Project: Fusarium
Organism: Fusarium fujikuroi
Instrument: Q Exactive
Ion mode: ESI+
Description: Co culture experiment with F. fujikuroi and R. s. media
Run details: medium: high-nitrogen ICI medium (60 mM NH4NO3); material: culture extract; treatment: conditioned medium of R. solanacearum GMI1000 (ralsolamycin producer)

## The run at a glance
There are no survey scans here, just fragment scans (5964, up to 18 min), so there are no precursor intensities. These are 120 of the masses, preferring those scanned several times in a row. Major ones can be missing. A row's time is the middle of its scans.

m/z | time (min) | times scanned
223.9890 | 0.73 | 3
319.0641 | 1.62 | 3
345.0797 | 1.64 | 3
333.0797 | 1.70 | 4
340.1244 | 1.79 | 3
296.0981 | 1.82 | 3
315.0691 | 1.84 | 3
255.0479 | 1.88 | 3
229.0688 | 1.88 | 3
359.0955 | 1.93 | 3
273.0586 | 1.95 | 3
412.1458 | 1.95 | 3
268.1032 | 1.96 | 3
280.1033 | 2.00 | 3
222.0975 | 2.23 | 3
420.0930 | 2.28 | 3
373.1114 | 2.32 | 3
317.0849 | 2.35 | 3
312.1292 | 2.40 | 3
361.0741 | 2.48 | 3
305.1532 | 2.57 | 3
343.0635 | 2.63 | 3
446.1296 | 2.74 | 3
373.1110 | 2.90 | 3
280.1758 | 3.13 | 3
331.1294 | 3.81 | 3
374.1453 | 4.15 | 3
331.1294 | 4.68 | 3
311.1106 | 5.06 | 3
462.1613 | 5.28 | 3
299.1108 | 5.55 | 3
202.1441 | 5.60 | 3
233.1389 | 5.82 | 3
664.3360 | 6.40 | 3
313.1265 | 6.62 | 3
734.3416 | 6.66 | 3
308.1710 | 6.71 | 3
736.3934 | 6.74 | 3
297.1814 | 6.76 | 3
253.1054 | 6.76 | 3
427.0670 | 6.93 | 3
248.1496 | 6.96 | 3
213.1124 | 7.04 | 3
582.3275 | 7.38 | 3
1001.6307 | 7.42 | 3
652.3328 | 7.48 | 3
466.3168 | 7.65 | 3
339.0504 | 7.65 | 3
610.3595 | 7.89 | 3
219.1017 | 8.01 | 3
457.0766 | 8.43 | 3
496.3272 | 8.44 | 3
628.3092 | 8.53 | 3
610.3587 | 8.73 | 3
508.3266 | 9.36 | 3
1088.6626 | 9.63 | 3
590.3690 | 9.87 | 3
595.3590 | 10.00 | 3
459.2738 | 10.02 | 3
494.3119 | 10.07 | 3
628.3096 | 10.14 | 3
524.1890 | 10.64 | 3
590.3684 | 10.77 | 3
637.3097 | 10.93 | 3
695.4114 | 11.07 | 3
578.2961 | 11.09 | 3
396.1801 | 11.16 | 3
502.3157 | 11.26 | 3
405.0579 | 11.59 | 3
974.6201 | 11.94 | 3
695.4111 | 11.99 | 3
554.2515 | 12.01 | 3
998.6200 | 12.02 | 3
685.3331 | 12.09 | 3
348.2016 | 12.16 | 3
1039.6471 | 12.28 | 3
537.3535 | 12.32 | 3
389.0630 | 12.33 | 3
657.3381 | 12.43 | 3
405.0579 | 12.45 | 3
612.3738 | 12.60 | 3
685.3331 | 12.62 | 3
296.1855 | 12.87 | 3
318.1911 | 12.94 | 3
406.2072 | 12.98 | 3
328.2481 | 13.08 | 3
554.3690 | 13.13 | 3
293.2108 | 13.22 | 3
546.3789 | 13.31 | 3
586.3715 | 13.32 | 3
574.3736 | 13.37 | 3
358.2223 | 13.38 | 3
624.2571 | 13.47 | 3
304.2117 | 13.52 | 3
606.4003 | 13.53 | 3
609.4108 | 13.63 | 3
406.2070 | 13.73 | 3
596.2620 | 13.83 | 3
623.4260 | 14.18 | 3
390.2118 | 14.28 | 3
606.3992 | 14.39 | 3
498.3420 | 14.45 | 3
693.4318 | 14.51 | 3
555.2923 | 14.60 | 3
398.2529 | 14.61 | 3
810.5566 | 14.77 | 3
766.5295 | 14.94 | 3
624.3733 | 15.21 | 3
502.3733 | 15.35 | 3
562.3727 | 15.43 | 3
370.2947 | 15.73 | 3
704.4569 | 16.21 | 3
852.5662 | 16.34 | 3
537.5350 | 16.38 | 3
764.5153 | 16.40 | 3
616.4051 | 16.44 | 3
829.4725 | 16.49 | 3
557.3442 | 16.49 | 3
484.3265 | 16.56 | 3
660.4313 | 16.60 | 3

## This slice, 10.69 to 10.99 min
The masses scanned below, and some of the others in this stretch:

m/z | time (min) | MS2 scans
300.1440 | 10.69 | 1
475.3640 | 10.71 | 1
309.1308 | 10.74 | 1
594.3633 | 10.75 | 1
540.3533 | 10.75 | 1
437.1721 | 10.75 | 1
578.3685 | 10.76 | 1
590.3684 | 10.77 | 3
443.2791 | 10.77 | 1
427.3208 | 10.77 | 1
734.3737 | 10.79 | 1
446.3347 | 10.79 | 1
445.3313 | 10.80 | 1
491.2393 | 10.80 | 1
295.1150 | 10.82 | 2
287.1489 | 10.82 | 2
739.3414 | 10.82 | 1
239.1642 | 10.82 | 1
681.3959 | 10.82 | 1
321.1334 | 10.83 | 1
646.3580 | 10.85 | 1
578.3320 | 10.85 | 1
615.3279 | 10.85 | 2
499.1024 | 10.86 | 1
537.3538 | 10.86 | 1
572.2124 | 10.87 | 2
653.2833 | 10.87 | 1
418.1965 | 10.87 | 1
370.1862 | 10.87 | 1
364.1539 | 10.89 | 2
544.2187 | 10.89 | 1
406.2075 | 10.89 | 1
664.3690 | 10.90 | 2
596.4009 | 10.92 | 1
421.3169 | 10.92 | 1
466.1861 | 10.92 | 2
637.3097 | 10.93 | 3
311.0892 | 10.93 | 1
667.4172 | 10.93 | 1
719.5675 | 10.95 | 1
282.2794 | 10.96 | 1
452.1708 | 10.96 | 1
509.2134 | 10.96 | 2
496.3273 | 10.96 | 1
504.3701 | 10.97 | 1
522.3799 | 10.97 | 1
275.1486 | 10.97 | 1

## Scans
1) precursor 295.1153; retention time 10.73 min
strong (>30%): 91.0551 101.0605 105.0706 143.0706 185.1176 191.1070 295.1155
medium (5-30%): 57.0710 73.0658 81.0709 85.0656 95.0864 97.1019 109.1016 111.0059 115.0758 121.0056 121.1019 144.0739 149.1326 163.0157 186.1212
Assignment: C13H20NaO6+; most likely C13H20O6 as [M+Na]+. No structure assigned. (p = 0.80).
Annotated peaks: 57.0710 = C4H9+ | 73.0658 = C4H9O+ | 81.0709 = C6H9+ | 85.0656 = C5H9O+ | 91.0551 = C7H7+ | 95.0864 = C7H11+ | 97.1019 = C7H13+ | 101.0605 = C5H9O2+ | 105.0706 = C8H9+ | 109.1016 = C8H13+ | 111.0059 = C3H4NaO3+ | 115.0758 = C6H11O2+ | 121.1019 = C9H13+ | 149.1326 = C11H17+ | 185.1176 = C10H17O3+ | 191.1070 = C12H15O2+ | 295.1155 = precursor

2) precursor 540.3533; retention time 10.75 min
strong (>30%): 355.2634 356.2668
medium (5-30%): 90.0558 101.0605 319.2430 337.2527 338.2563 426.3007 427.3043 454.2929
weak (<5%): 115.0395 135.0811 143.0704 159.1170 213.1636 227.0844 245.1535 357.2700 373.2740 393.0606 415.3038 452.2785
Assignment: C29H50NO8+; most likely C29H49NO8 as [M+H]+. No structure assigned. Some main peaks are unassigned, so the spectrum may be mixed.

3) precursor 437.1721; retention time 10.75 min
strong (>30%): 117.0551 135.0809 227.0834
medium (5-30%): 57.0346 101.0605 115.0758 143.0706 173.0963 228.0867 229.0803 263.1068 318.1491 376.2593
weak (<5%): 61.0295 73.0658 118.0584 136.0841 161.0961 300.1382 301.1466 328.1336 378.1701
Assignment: C23H30ClO6+; most likely C23H29ClO6 as [M+H]+. No structure assigned. (p = 0.99).
Annotated peaks: 57.0346 = C3H5O+ | 101.0605 = C5H9O2+ | 115.0758 = C6H11O2+ | 117.0551 = C5H9O3+ | 135.0809 = C9H11O+ | 161.0961 = C11H13O+ | 173.0963 = C12H13O+ | 227.0834 = C12H16ClO2+
Possible structures for C23H29ClO6 [M+H]+ (probability): CC(=O)OC(CO)COc1ccc(C(C)(C)c2ccc(OCC(O)CCl)cc2)cc1, p=0.09 | CC(=O)OCC(O)COc1ccc(C(C)(C)c2ccc(OCC(O)CCl)cc2)cc1 (in silico), p=0.07 | none of these, p=0.84

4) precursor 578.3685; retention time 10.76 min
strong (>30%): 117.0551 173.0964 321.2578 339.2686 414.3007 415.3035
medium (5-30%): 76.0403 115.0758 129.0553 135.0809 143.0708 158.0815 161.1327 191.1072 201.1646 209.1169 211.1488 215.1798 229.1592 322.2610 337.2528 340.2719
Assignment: C32H52NO8+; most likely C32H51NO8 as [M+H]+. No structure assigned. (p = 0.96).
Annotated peaks: 76.0403 = C2H6NO2+ | 115.0758 = C6H11O2+ | 117.0551 = C5H9O3+ | 129.0553 = C6H9O3+ | 135.0809 = C9H11O+ | 158.0815 = C7H12NO3+ | 161.1327 = C12H17+ | 173.0964 = C12H13O+ | 191.1072 = C12H15O2+ | 201.1646 = C15H21+ | 211.1488 = C16H19+ | 215.1798 = C16H23+ | 229.1592 = C16H21O+ | 321.2578 = C24H33+ | 337.2528 = C24H33O+ | 339.2686 = C24H35O+ | 414.3007 = C26H40NO3+

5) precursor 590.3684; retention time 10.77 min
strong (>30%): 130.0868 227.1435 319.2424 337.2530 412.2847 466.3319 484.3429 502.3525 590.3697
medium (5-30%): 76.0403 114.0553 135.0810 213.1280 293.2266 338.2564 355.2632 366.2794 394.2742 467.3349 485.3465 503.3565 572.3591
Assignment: C33H52NO8+; most likely C33H51NO8 as [M+H]+. No structure assigned. (p = 0.87).
Annotated peaks: 76.0403 = C2H6NO2+ | 114.0553 = C5H8NO2+ | 130.0868 = C6H12NO2+ | 135.0810 = C9H11O+ | 213.1280 = C15H17O+ | 227.1435 = C16H19O+ | 293.2266 = C22H29+ | 319.2424 = C24H31+ | 337.2530 = C24H33O+ | 355.2632 = C24H35O2+ | 366.2794 = C25H36NO+ | 394.2742 = C26H36NO2+ | 412.2847 = C26H38NO3+ | 466.3319 = C30H44NO3+ | 484.3429 = C30H46NO4+ | 572.3591 = C33H50NO7+ | 590.3697 = precursor
Possible structures for C33H51NO8 [M+H]+ (probability): CC(CCC(=O)NCC(=O)O)C1CCC2C3C(=O)CC4CC(OC(=O)CCCCCC(=O)O)CCC4(C)C3CCC12C (in silico), p=0.10 | none of these, p=0.90

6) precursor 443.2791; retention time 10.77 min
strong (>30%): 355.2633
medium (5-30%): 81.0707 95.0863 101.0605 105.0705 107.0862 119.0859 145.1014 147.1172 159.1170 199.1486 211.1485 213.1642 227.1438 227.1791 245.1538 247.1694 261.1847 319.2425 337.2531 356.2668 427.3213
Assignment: Ion formula probably C27H39O5+. (p = 0.54).
Annotated peaks: 81.0707 = C6H9+ | 95.0863 = C7H11+ | 101.0605 = C5H9O2+ | 105.0705 = C8H9+ | 107.0862 = C8H11+ | 119.0859 = C9H11+ | 145.1014 = C11H13+ | 147.1172 = C11H15+ | 159.1170 = C12H15+ | 199.1486 = C15H19+ | 211.1485 = C16H19+ | 213.1642 = C16H21+ | 227.1438 = C16H19O+ | 245.1538 = C16H21O2+ | 247.1694 = C16H23O2+ | 261.1847 = C17H25O2+ | 319.2425 = C24H31+ | 337.2531 = C24H33O+ | 355.2633 = C24H35O2+
Possible structures for C27H42O7 [M+H-2H2O]+ (probability): CC(=O)C(=O)OC1CCC2(C)C(C1)CC(O)C1C2CC(O)C2(C)C(C(C)CCC(=O)O)CCC12, p=0.23 | COC(=O)CCC(C)C1CCC2C3C(OC=O)CC4CC(O)CCC4(C)C3CC(OC=O)C12C, p=0.04 | none of these, p=0.73

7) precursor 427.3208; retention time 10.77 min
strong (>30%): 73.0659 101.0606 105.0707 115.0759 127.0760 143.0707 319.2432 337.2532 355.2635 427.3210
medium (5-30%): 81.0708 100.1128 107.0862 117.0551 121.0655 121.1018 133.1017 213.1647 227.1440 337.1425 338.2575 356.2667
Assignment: Ion formula C28H43O3+; adduct and structure open. (p = 0.99).
Annotated peaks: 73.0659 = C4H9O+ | 81.0708 = C6H9+ | 101.0606 = C5H9O2+ | 105.0707 = C8H9+ | 107.0862 = C8H11+ | 115.0759 = C6H11O2+ | 117.0551 = C5H9O3+ | 121.0655 = C8H9O+ | 121.1018 = C9H13+ | 127.0760 = C7H11O2+ | 133.1017 = C10H13+ | 213.1647 = C16H21+ | 227.1440 = C16H19O+ | 337.2532 = C24H33O+ | 355.2635 = C24H35O2+ | 427.3210 = precursor

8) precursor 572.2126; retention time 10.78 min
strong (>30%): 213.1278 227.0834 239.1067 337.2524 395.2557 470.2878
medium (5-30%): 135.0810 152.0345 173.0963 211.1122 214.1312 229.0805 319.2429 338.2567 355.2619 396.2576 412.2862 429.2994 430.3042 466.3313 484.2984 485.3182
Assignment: By mass alone: 135.0810 C9H11O+. Formula: undetermined. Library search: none.

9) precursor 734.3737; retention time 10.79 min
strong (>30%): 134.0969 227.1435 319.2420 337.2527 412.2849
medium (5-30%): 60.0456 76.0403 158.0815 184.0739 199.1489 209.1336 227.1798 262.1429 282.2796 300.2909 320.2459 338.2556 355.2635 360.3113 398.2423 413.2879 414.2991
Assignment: By mass alone: 158.0815 C7H12NO3+, 134.0969 C9H12N+, 76.0403 C2H6NO2+. Formula: undetermined. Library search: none.

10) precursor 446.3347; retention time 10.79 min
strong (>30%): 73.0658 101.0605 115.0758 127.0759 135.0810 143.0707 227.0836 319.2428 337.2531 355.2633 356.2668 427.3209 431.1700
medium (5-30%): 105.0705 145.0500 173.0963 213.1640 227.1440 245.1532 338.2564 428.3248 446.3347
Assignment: Ion formula probably C28H45O4+. What was isolated is the M+1 isotope of that ion. (p = 0.83)

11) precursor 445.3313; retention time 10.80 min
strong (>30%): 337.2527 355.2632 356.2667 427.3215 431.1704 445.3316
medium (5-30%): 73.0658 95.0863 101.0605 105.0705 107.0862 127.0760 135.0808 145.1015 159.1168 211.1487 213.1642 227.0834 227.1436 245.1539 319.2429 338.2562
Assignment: Ion formula probably C28H45O4+. (p = 0.89). Class: Steroids and steroid derivatives.
Annotated peaks: 73.0658 = C4H9O+ | 95.0863 = C7H11+ | 101.0605 = C5H9O2+ | 105.0705 = C8H9+ | 107.0862 = C8H11+ | 127.0760 = C7H11O2+ | 135.0808 = C9H11O+ | 145.1015 = C11H13+ | 159.1168 = C12H15+ | 211.1487 = C16H19+ | 213.1642 = C16H21+ | 227.1436 = C16H19O+ | 245.1539 = C16H21O2+ | 355.2632 = C24H35O2+ | 427.3215 = C28H43O3+ | 445.3316 = precursor
Possible structures for C28H48O6 [M+H-2H2O]+ (probability): CCC(O)COC(=O)CCC(C)C1CCC2C3C(O)CC4CC(O)CCC4(C)C3CC(O)C12C, p=0.07 | CC(O)C(C)OC(=O)CCC(C)C1CCC2C3C(O)CC4CC(O)CCC4(C)C3CC(O)C12C, p=0.07 | CCC(CO)OC(=O)CCC(C)C1CCC2C3C(O)CC4CC(O)CCC4(C)C3CC(O)C12C, p=0.05 | none of these, p=0.81

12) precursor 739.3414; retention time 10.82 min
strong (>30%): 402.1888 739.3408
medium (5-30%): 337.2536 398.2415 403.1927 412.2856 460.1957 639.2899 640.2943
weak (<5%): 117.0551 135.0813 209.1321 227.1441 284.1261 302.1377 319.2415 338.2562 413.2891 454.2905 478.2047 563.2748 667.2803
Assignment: By mass alone: 135.0813 C9H11O+, 117.0551 C5H9O3+. Formula: undetermined. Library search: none.

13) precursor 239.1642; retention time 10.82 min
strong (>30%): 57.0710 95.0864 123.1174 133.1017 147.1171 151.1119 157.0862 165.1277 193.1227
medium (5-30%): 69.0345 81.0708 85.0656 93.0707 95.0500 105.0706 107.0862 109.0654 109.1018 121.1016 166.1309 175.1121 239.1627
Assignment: Ion formula C14H23O3+; adduct and structure open. (p = 1.00).
Annotated peaks: 57.0710 = C4H9+ | 69.0345 = C4H5O+ | 81.0708 = C6H9+ | 85.0656 = C5H9O+ | 93.0707 = C7H9+ | 95.0500 = C6H7O+ | 95.0864 = C7H11+ | 105.0706 = C8H9+ | 107.0862 = C8H11+ | 109.0654 = C7H9O+ | 109.1018 = C8H13+ | 121.1016 = C9H13+ | 123.1174 = C9H15+ | 133.1017 = C10H13+ | 147.1171 = C11H15+ | 151.1119 = C10H15O+ | 157.0862 = C8H13O3+ | 165.1277 = C11H17O+ | 175.1121 = C12H15O+ | 193.1227 = C12H17O2+ | 239.1627 = precursor

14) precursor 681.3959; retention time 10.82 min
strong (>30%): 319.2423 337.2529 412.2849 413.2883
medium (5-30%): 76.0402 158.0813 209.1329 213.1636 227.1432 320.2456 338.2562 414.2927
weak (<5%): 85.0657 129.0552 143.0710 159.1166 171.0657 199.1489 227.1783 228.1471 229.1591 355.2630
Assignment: By mass alone: 76.0402 C2H6NO2+. Tentative formulas, best first: C35H57N2O11+, score 0.25. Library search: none.

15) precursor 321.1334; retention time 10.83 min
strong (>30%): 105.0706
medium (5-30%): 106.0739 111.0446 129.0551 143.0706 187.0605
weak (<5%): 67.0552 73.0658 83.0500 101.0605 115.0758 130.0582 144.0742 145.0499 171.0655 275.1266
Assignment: C17H21O6+; most likely C17H20O6 as [M+H]+. No structure assigned. (p = 0.77).
Annotated peaks: 105.0706 = C8H9+ | 111.0446 = C6H7O2+ | 129.0551 = C6H9O3+ | 171.0655 = C8H11O4+ | 187.0605 = C8H11O5+

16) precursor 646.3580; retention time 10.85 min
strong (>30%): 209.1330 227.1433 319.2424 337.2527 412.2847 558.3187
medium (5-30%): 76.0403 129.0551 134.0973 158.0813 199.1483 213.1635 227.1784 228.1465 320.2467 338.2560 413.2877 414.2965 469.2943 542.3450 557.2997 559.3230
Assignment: By mass alone: 134.0973 C9H12N+, 129.0551 C6H9O3+. Formula: undetermined. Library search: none.

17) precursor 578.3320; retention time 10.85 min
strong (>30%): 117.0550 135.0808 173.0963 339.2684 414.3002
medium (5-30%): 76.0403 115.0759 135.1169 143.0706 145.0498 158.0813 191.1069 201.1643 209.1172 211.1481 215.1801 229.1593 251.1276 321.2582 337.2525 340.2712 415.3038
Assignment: C31H48NO9+; most likely C31H47NO9 as [M+H]+. No structure assigned. (p = 0.81).
Annotated peaks: 76.0403 = C2H6NO2+ | 115.0759 = C6H11O2+ | 117.0550 = C5H9O3+ | 135.0808 = C9H11O+ | 135.1169 = C10H15+ | 145.0498 = C6H9O4+ | 158.0813 = C7H12NO3+ | 173.0963 = C12H13O+ | 191.1069 = C12H15O2+ | 201.1643 = C15H21+ | 209.1172 = C12H17O3+ | 211.1481 = C16H19+ | 215.1801 = C16H23+ | 229.1593 = C16H21O+ | 251.1276 = C14H19O4+ | 321.2582 = C24H33+ | 337.2525 = C24H33O+ | 339.2684 = C24H35O+ | 414.3002 = C26H40NO3+

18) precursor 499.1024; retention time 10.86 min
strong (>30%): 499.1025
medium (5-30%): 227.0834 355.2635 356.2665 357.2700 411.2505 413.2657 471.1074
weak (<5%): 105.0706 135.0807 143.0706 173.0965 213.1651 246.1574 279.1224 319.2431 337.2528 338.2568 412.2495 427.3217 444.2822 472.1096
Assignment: By mass alone: 135.0807 C9H11O+, 105.0706 C8H9+. Formula: undetermined. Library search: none.

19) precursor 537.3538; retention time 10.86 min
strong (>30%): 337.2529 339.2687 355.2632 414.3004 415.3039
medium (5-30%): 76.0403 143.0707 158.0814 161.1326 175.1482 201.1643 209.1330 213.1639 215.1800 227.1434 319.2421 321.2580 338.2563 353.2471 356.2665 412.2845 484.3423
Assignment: Tentatively CC(CCC(=O)NCC(=O)O)C1CCC2C3C(O)CC4CC(NC(CO)C(=O)O)CCC4(C)C3CCC12C or a related isomer (C29H48N2O7, [M+H]+). (p = 0.67).
Annotated peaks: 76.0403 = C2H6NO2+ | 158.0814 = C7H12NO3+ | 161.1326 = C12H17+ | 175.1482 = C13H19+ | 201.1643 = C15H21+ | 209.1330 = C16H17+ | 213.1639 = C16H21+ | 215.1800 = C16H23+ | 227.1434 = C16H19O+ | 339.2687 = C24H35O+ | 355.2632 = C24H35O2+ | 412.2845 = C26H38NO3+ | 414.3004 = C26H40NO3+ | 484.3423 = C27H48O7+•

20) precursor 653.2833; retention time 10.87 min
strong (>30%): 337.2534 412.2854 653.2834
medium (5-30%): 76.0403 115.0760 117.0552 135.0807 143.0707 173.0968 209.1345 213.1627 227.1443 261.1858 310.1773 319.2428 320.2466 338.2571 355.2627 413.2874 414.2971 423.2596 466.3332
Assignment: By mass alone: 135.0807 C9H11O+, 117.0552 C5H9O3+, 115.0760 C6H11O2+. Formula: undetermined. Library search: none.

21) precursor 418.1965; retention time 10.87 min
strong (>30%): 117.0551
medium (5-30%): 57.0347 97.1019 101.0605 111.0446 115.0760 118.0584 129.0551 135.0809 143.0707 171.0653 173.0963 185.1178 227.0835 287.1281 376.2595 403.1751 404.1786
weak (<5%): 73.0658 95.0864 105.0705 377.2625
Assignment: Ion formula probably C21H28N3O6+. (p = 0.56).
Annotated peaks: 57.0347 = C3H5O+ | 97.1019 = C7H13+ | 101.0605 = C5H9O2+ | 111.0446 = C6H7O2+ | 115.0760 = C6H11O2+ | 117.0551 = C5H9O3+ | 129.0551 = C6H9O3+ | 135.0809 = C9H11O+ | 171.0653 = C8H11O4+ | 173.0963 = C12H13O+ | 185.1178 = C10H17O3+ | 287.1281 = C17H19O4+ | 403.1751 = C20H25N3O6+•

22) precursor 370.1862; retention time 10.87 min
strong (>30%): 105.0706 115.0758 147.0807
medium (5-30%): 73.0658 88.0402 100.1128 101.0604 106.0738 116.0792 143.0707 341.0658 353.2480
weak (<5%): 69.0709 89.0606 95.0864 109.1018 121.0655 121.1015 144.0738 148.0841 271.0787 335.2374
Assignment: Tentative formulas, best first: C18H28NO7+, score 0.63. If C18H28NO7+: fragments: 147.0807 C10H11O+, 115.0758 C6H11O2+, 105.0706 C8H9+, 101.0604 C5H9O2+, 73.0658 C4H9O+. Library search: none.

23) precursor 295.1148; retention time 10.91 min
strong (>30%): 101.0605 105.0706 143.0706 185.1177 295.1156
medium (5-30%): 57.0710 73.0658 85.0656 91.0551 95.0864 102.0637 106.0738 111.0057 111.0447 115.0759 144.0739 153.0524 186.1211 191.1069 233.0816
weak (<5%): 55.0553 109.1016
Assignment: C13H20NaO6+; most likely C13H20O6 as [M+Na]+. No structure assigned. (p = 0.79).
Annotated peaks: 57.0710 = C4H9+ | 73.0658 = C4H9O+ | 85.0656 = C5H9O+ | 91.0551 = C7H7+ | 95.0864 = C7H11+ | 101.0605 = C5H9O2+ | 105.0706 = C8H9+ | 109.1016 = C8H13+ | 111.0057 = C3H4NaO3+ | 111.0447 = C6H7O2+ | 115.0759 = C6H11O2+ | 153.0524 = C6H10NaO3+ | 185.1177 = C10H17O3+ | 191.1069 = C12H15O2+ | 295.1156 = precursor

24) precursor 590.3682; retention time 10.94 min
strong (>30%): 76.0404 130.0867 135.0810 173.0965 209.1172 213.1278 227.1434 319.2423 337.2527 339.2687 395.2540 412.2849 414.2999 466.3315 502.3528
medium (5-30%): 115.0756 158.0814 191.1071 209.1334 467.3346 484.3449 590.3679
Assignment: C33H52NO8+; most likely C33H51NO8 as [M+H]+. No structure assigned. (p = 0.85). Class: Steroids and steroid derivatives.
Annotated peaks: 76.0404 = C2H6NO2+ | 115.0756 = C6H11O2+ | 130.0867 = C6H12NO2+ | 135.0810 = C9H11O+ | 158.0814 = C7H12NO3+ | 173.0965 = C12H13O+ | 191.1071 = C12H15O2+ | 209.1172 = C12H17O3+ | 209.1334 = C16H17+ | 213.1278 = C15H17O+ | 227.1434 = C16H19O+ | 319.2423 = C24H31+ | 337.2527 = C24H33O+ | 339.2687 = C24H35O+ | 412.2849 = C26H38NO3+ | 466.3315 = C30H44NO3+ | 484.3449 = C30H46NO4+ | 502.3528 = C30H48NO5+ | 590.3679 = precursor
Possible structures for C33H51NO8 [M+H]+ (probability): CC(CCC(=O)NCC(=O)O)C1CCC2C3C(=O)CC4CC(OC(=O)CCCCCC(=O)O)CCC4(C)C3CCC12C (in silico), p=0.10 | none of these, p=0.90

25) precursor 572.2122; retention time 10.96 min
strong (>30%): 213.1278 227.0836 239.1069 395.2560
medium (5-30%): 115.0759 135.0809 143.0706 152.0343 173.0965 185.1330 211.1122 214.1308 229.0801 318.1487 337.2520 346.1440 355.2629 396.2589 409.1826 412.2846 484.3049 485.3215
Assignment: By mass alone: 135.0809 C9H11O+, 115.0759 C6H11O2+. Formula: undetermined. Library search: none.

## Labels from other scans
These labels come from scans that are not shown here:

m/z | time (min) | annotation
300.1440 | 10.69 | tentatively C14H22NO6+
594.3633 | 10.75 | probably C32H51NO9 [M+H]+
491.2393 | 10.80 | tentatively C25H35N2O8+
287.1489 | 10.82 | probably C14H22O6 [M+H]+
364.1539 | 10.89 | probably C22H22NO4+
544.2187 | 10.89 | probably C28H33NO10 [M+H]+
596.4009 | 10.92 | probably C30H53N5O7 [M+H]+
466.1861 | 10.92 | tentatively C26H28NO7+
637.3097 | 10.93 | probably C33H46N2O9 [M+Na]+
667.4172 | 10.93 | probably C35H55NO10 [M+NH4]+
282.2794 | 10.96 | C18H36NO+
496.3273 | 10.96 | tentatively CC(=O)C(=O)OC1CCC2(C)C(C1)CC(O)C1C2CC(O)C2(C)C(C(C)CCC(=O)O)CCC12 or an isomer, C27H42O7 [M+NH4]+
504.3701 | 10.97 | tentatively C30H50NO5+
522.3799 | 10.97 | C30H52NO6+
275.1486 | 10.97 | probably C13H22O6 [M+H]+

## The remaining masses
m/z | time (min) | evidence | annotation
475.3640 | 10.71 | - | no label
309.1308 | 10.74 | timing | probably [M+Na]+ of the molecule that gives 287.1489 (C14H22O6)
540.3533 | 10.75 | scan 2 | probably C29H49NO8 [M+H]+ (the spectrum may be mixed)
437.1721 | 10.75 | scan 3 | probably C23H29ClO6 [M+H]+
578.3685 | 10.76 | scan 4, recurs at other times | probably C32H51NO8 [M+H]+ (perhaps background, or a peak's tail)
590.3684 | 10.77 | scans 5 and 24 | probably C33H51NO8 [M+H]+
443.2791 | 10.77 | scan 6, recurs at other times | tentatively C27H39O5+ (perhaps background, or a peak's tail)
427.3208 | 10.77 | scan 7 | C28H43O3+
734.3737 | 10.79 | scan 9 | no label
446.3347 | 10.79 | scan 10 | perhaps an isotope peak of C28H45O4+
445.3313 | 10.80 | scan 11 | tentatively C28H45O4+
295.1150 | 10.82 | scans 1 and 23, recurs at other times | probably C13H20O6 [M+Na]+ (perhaps background, or a peak's tail)
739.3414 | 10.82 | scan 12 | no label
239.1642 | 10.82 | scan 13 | C14H23O3+
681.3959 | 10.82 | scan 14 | no label
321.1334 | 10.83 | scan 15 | probably C17H20O6 [M+H]+
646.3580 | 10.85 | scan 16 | no label
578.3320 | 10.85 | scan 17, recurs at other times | probably C31H47NO9 [M+H]+ (perhaps background, or a peak's tail)
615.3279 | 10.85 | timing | probably [M+H]+ of the molecule that gives 637.3097 (C33H46N2O9)
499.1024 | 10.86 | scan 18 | no label
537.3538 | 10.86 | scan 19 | tentatively CC(CCC(=O)NCC(=O)O)C1CCC2C3C(O)CC4CC(NC(CO)C(=O)O)CCC4(C)C3CCC12C or an isomer, C29H48N2O7 [M+H]+
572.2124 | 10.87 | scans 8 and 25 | no label
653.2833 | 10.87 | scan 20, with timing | probably [M+K]+ of the molecule that gives 637.3097 (C33H46N2O9)
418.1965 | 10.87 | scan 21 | tentatively C21H28N3O6+
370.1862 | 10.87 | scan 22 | no label
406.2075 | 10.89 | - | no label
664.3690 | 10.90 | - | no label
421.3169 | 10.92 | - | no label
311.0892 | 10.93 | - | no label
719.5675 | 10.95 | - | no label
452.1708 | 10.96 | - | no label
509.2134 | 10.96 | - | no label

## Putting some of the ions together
- At 10.82 min, 2 masses probably come from one molecule, C14H22O6: 287.1489 [M+H]+ and 309.1308 [M+Na]+.
- At 10.93 min, 3 masses probably come from one molecule, C33H46N2O9: 637.3097 [M+Na]+, 615.3279 [M+H]+ and 653.2833 [M+K]+.